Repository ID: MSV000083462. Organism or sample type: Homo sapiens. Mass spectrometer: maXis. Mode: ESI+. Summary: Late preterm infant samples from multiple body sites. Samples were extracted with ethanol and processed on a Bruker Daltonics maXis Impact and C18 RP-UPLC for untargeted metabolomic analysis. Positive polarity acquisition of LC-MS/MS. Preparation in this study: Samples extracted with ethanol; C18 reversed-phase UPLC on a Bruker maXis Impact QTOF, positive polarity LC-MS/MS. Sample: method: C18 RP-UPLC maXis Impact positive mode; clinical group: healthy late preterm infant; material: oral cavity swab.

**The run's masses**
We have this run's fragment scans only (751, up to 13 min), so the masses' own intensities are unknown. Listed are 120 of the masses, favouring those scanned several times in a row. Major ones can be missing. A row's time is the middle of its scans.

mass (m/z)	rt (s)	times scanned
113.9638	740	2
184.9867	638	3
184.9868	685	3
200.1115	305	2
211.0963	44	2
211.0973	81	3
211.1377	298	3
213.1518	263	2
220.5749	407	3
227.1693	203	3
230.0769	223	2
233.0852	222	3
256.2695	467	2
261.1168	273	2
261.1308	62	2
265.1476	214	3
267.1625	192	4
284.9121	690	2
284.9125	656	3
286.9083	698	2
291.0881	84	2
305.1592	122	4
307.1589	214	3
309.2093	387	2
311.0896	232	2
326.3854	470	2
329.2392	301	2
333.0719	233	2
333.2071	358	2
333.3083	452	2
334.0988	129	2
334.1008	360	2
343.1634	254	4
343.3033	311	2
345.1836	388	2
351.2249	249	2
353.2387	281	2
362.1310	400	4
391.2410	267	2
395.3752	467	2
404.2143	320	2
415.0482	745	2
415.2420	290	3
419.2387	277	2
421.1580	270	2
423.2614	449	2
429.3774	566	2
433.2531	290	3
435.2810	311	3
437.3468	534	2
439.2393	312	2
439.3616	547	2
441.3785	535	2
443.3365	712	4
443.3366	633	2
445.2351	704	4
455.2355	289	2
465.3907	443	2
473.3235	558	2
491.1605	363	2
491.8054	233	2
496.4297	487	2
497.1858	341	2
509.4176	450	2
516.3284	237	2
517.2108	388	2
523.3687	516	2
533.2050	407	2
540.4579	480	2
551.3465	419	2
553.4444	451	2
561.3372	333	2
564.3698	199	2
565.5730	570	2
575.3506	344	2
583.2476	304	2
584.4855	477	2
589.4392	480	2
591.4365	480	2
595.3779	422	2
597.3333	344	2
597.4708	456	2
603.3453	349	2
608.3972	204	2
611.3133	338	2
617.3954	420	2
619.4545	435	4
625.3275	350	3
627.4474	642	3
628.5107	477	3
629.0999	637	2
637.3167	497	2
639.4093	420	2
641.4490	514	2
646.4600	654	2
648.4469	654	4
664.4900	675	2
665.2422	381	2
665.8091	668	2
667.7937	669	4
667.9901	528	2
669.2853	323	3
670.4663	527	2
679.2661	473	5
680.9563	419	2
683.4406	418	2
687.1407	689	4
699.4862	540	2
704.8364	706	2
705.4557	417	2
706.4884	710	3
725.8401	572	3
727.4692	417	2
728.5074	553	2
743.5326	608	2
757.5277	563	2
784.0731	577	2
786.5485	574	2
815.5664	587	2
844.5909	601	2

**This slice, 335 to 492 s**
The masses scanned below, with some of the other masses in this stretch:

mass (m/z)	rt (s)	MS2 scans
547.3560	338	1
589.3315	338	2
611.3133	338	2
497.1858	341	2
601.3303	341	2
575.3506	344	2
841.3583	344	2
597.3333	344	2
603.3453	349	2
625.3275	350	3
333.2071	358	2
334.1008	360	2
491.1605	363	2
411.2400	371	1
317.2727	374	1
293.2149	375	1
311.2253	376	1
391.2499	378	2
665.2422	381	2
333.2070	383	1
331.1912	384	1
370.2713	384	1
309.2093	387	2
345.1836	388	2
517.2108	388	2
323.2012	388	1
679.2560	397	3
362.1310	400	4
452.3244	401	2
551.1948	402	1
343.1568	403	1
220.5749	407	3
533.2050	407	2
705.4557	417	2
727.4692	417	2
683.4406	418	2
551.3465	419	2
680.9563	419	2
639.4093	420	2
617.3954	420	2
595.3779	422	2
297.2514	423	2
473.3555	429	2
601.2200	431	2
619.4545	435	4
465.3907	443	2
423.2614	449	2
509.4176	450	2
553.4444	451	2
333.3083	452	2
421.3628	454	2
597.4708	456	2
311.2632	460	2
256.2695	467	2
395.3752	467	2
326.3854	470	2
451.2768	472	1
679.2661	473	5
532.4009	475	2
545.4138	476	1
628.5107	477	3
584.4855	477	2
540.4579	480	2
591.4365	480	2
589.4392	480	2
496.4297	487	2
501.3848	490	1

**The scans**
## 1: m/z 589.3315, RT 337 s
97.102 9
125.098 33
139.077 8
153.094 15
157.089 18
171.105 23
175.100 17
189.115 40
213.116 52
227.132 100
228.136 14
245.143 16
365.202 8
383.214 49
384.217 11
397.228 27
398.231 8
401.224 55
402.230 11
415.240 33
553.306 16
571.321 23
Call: Neutral losses: H2O to 571.321, 2 H2O to 553.306. Small ions: 97.102 C7H13+. No formula scored well. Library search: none.

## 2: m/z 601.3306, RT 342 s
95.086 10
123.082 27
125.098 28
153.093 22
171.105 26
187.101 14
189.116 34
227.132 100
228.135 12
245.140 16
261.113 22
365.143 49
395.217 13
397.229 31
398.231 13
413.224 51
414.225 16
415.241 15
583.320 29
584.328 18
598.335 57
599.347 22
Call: Neutral losses: H2O to 583.320. Small ions: 125.098 C8H13O+, 95.086 C7H11+. No formula scored well. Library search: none.

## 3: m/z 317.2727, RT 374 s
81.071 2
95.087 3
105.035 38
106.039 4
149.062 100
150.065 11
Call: The ion is C18H37O4+. This scan alone may not settle the call. Much of the strong signal is not assigned to this ion.

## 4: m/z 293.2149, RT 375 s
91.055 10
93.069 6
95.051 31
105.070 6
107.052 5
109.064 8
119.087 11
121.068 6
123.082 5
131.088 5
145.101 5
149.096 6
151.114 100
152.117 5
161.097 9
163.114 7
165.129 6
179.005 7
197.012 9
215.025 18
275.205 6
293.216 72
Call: Formula candidates: C18H29O3+ 0.53; C15H33O3S+ 0.11. Under C18H29O3+: fragments: 165.129 C11H17O+, 163.114 C11H15O+, 161.097 C11H13O+, 151.114 C10H15O+, 149.096 C10H13O+, 145.101 C11H13+, 123.082 C8H11O+, 119.087 C9H11+, 109.064 C7H9O+, 105.070 C8H9+, 95.051 C6H7O+, 93.069 C7H9+, 91.055 C7H7+. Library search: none.

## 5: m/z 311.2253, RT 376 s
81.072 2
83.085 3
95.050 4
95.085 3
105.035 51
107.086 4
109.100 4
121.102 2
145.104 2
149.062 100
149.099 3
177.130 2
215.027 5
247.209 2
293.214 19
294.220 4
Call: The ion is C18H31O4+. This scan alone may not settle the call.
Fragment ions:
293.214 C18H29O3+ loss of H2O
149.062 C9H9O2+
107.086 C8H11+
105.035 C7H5O+

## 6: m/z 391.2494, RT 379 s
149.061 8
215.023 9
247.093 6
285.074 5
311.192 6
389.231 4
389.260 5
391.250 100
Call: Ion formula probably C23H35O5+. This scan alone may not settle the call.

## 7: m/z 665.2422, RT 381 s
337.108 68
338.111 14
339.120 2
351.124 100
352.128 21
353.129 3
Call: Formula candidates: C32H41O15+ 0.40. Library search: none.

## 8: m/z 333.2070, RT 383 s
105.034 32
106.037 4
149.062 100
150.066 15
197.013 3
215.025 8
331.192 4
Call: Ion formula probably C18H30NaO4+. This ion alone may not settle the call.
Fragment ions:
149.062 C9H9O2+
105.034 C7H5O+

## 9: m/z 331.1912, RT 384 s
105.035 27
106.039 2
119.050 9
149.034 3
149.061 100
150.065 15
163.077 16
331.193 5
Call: [M+Na]+ of C18H28O4; best candidate, uncertain: 2-(2-heptoxyethoxy)ethyl benzoate, CCCCCCCOCCOCCOC(=O)c1ccccc1.
Ranked candidates for C18H28O4 [M+Na]+:
2-(2-heptoxyethoxy)ethyl benzoate, CCCCCCCOCCOCCOC(=O)c1ccccc1 0.58
not listed 0.42
Fragment ions:
331.193 C18H28NaO4+ (precursor)
163.077 C10H11O2+
149.061 C9H9O2+
119.050 C8H7O+
105.035 C7H5O+

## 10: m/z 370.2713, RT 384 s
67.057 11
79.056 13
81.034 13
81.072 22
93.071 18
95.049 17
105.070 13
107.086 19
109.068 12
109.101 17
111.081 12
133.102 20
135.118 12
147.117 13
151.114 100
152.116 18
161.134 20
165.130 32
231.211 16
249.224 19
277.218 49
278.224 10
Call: Small ions: 135.118 C10H15+, 93.071 C7H9+, 79.056 C6H7+. No formula scored well. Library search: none.

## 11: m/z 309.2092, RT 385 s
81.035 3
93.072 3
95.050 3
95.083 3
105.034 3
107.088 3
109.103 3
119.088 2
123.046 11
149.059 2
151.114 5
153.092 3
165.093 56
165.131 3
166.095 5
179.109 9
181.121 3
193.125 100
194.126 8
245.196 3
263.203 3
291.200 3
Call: Elutes with scan 9, and together they fit one molecule, C18H28O4, as [M+Na]+ there and [M+H]+ here. So this ion is probably C18H29O4+.
Fragment ions:
193.125 C12H17O2+
179.109 C11H15O2+
165.093 C10H13O2+
123.046 C7H7O2+

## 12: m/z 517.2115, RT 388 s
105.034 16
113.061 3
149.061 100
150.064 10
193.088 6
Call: Ion formula probably C27H33O10+. Likely class: Benzene and substituted derivatives.
Fragment ions:
193.088 C11H13O3+
149.061 C9H9O2+
105.034 C7H5O+

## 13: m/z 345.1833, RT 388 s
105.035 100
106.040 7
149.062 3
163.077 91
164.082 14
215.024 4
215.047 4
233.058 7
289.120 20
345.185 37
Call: Ion formula probably C15H31NaO5P+. Likely class: Organic phosphonic acids and derivatives. This scan alone may not settle the call.
Ranked candidates for C15H31O5P [M+Na]+:
butyl 3-dibutoxyphosphorylpropanoate, CCCCOC(=O)CCP(=O)(OCCCC)OCCCC 0.29
butyl 2-dibutoxyphosphorylpropanoate, CCCCOC(=O)C(C)P(=O)(OCCCC)OCCCC 0.04
not listed 0.67
Fragment ions:
289.120 C11H23NaO5P+ loss of C4H8
233.058 C7H15NaO5P+
163.077 C10H11O2+
105.035 C7H5O+

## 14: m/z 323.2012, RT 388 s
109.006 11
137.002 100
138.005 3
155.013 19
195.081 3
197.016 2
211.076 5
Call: [M+H]+ of C15H31O5P, probably butyl 3-dibutoxyphosphorylpropanoate, CCCCOC(=O)CCP(=O)(OCCCC)OCCCC. Likely class: Organic phosphonic acids and derivatives.
Ranked candidates for C15H31O5P [M+H]+:
butyl 3-dibutoxyphosphorylpropanoate, CCCCOC(=O)CCP(=O)(OCCCC)OCCCC 0.71
not listed 0.29
Fragment ions:
137.002 C3H6O4P+
109.006 C2H6O3P+

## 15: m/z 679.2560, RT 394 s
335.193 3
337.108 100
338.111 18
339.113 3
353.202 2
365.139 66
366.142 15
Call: Ion formula probably C38H40NaO10+. This ion alone may not settle the call.

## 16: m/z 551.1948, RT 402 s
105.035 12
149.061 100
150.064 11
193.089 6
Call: The ion is C30H31O10+. Likely class: Benzene and substituted derivatives. This scan alone may not settle the call.
Fragment ions:
149.061 C9H9O2+
105.035 C7H5O+

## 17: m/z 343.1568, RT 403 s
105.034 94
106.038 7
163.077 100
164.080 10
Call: [M+H]+ of C20H22O5; best candidate, uncertain: Di(propylene glycol) dibenzoate, CC(COCC(C)OC(=O)c1ccccc1)OC(=O)c1ccccc1. Likely class: Benzene and substituted derivatives.
Ranked candidates for C20H22O5 [M+H]+:
Di(propylene glycol) dibenzoate, CC(COCC(C)OC(=O)c1ccccc1)OC(=O)c1ccccc1 0.61
2-(2-benzoyloxypropoxy)propyl benzoate, CC(COC(=O)c1ccccc1)OCC(C)OC(=O)c1ccccc1 0.11
3-(3-benzoyloxypropoxy)propyl benzoate, O=C(OCCCOCCCOC(=O)c1ccccc1)c1ccccc1 0.10
2-(1-benzoyloxypropan-2-yloxy)propyl benzoate, CC(COC(=O)c1ccccc1)OC(C)COC(=O)c1ccccc1 0.09
not listed 0.09
Fragment ions:
163.077 C10H11O2+
105.034 C7H5O+

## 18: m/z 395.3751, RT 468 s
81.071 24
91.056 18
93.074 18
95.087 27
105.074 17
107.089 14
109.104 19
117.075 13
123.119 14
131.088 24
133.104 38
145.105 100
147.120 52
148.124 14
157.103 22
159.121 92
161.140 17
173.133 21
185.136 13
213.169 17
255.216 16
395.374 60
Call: Small ions: 161.140 C6H17N4O+, 95.087 C7H11+, 81.071 C6H9+. No formula scored well. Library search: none.

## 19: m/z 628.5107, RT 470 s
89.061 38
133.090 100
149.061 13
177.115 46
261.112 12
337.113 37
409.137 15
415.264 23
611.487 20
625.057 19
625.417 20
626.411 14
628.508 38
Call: Neutral losses: NH3 to 611.487. Small ions: 89.061 C4H9O2+. No formula scored well. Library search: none.

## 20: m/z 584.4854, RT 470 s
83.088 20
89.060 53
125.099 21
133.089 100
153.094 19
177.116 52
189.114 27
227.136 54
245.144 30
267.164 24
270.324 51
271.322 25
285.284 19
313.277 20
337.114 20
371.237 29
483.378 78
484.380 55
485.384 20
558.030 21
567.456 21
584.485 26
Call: Neutral losses: NH3 to 567.456. Small ions: 89.060 C4H9O2+. No formula scored well. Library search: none.

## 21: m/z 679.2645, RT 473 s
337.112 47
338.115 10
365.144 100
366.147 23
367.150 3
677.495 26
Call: Formula candidates: C33H43O15+ 0.13. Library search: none.

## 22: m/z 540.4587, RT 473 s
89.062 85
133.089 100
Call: Ion formula probably C32H62NO5+. This scan alone may not settle the call.

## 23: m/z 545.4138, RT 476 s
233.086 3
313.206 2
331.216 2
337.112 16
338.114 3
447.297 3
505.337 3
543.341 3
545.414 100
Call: Ion formula probably C32H58NaO5+. This ion alone may not settle the call.

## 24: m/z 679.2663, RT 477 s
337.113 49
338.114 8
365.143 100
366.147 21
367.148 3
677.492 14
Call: Formula candidates: C33H43O15+ 0.08. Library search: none.

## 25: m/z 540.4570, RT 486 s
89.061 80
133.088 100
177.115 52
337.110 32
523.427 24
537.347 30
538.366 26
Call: Ion formula probably C32H62NO5+. This scan alone may not settle the call.

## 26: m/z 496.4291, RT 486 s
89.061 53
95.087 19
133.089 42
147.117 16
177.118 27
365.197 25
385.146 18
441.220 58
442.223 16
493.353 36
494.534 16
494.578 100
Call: Small ions: 95.087 C7H11+, 89.061 C4H9O2+. No formula scored well. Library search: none.

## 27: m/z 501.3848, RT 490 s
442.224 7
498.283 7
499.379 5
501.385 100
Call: Ion formula probably C32H51O4+. The selected precursor is its M+2 isotope peak.

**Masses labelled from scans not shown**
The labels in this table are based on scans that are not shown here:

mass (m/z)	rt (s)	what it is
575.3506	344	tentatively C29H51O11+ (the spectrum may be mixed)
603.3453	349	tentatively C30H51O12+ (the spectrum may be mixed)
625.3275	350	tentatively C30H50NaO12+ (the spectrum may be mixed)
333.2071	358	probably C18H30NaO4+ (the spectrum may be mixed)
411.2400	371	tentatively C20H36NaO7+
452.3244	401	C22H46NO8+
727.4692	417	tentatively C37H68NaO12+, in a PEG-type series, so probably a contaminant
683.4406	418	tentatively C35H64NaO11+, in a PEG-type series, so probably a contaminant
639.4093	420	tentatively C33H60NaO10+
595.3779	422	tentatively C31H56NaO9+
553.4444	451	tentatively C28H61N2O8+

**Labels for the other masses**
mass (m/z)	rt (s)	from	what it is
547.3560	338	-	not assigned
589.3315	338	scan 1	not assigned
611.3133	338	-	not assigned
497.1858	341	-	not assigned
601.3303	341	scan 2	not assigned
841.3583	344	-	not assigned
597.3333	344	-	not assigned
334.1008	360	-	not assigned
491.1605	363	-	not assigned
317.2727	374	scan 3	probably C18H37O4+ (the spectrum may be mixed)
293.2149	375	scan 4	not assigned
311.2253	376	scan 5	probably C18H31O4+
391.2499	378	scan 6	tentatively C23H35O5+
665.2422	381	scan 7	not assigned
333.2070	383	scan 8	tentatively C18H30NaO4+
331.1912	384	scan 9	tentatively 2-(2-heptoxyethoxy)ethyl benzoate, C18H28O4 [M+Na]+, usually a lab contaminant
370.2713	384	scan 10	not assigned
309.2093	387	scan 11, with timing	probably [M+H]+ of the molecule that gives 331.1912 (tentatively 2-(2-heptoxyethoxy)ethyl benzoate), usually a lab contaminant
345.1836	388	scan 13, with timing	probably [M+Na]+ of the molecule that gives 323.2012 (likely butyl 3-dibutoxyphosphorylpropanoate), usually a lab contaminant
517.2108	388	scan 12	tentatively C27H33O10+
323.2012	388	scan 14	likely butyl 3-dibutoxyphosphorylpropanoate, C15H31O5P [M+H]+, usually a lab contaminant
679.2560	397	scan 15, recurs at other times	tentatively C38H40NaO10+ (perhaps background, or a peak's tail)
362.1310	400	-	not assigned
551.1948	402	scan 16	probably C30H31O10+
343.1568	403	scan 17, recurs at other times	tentatively Di(propylene glycol) dibenzoate, C20H22O5 [M+H]+, usually a lab contaminant (perhaps background, or a peak's tail)
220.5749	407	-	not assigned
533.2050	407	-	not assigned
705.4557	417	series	likely an ethoxylated polymer, one of a series 44.026 Da apart in neutral mass
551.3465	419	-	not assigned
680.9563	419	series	likely an ethoxylated polymer, one of a series 44.026 Da apart in neutral mass
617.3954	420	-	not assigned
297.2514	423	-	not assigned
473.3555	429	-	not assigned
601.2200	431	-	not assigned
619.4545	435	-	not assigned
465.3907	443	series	likely an ethoxylated polymer, one of a series 44.026 Da apart in neutral mass
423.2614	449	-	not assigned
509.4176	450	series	likely an ethoxylated polymer, one of a series 44.026 Da apart in neutral mass
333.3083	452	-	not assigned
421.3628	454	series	likely an ethoxylated polymer, one of a series 44.026 Da apart in neutral mass
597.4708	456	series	likely an ethoxylated polymer, one of a series 44.026 Da apart in neutral mass
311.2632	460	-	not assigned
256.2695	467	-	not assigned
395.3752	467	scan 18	not assigned
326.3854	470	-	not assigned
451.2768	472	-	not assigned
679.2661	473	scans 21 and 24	not assigned
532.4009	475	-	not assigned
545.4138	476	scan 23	tentatively C32H58NaO5+, in a PEG-type series, so probably a contaminant
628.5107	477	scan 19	not assigned
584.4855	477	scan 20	not assigned
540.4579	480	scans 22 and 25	tentatively C32H62NO5+
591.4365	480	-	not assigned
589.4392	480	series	likely an ethoxylated polymer, one of a series 44.026 Da apart in neutral mass
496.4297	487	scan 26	not assigned
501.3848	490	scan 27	perhaps an isotope peak of C32H51O4+, in a PEG-type series, so probably a contaminant

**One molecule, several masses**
- At 384 s, 2 masses probably come from one molecule, tentatively 2-(2-heptoxyethoxy)ethyl benzoate (C18H28O4), usually a lab contaminant: 331.1912 [M+Na]+ and 309.2093 [M+H]+.
- At 388 s, 2 masses probably come from one molecule, likely butyl 3-dibutoxyphosphorylpropanoate (C15H31O5P), usually a lab contaminant: 323.2012 [M+H]+ and 345.1836 [M+Na]+.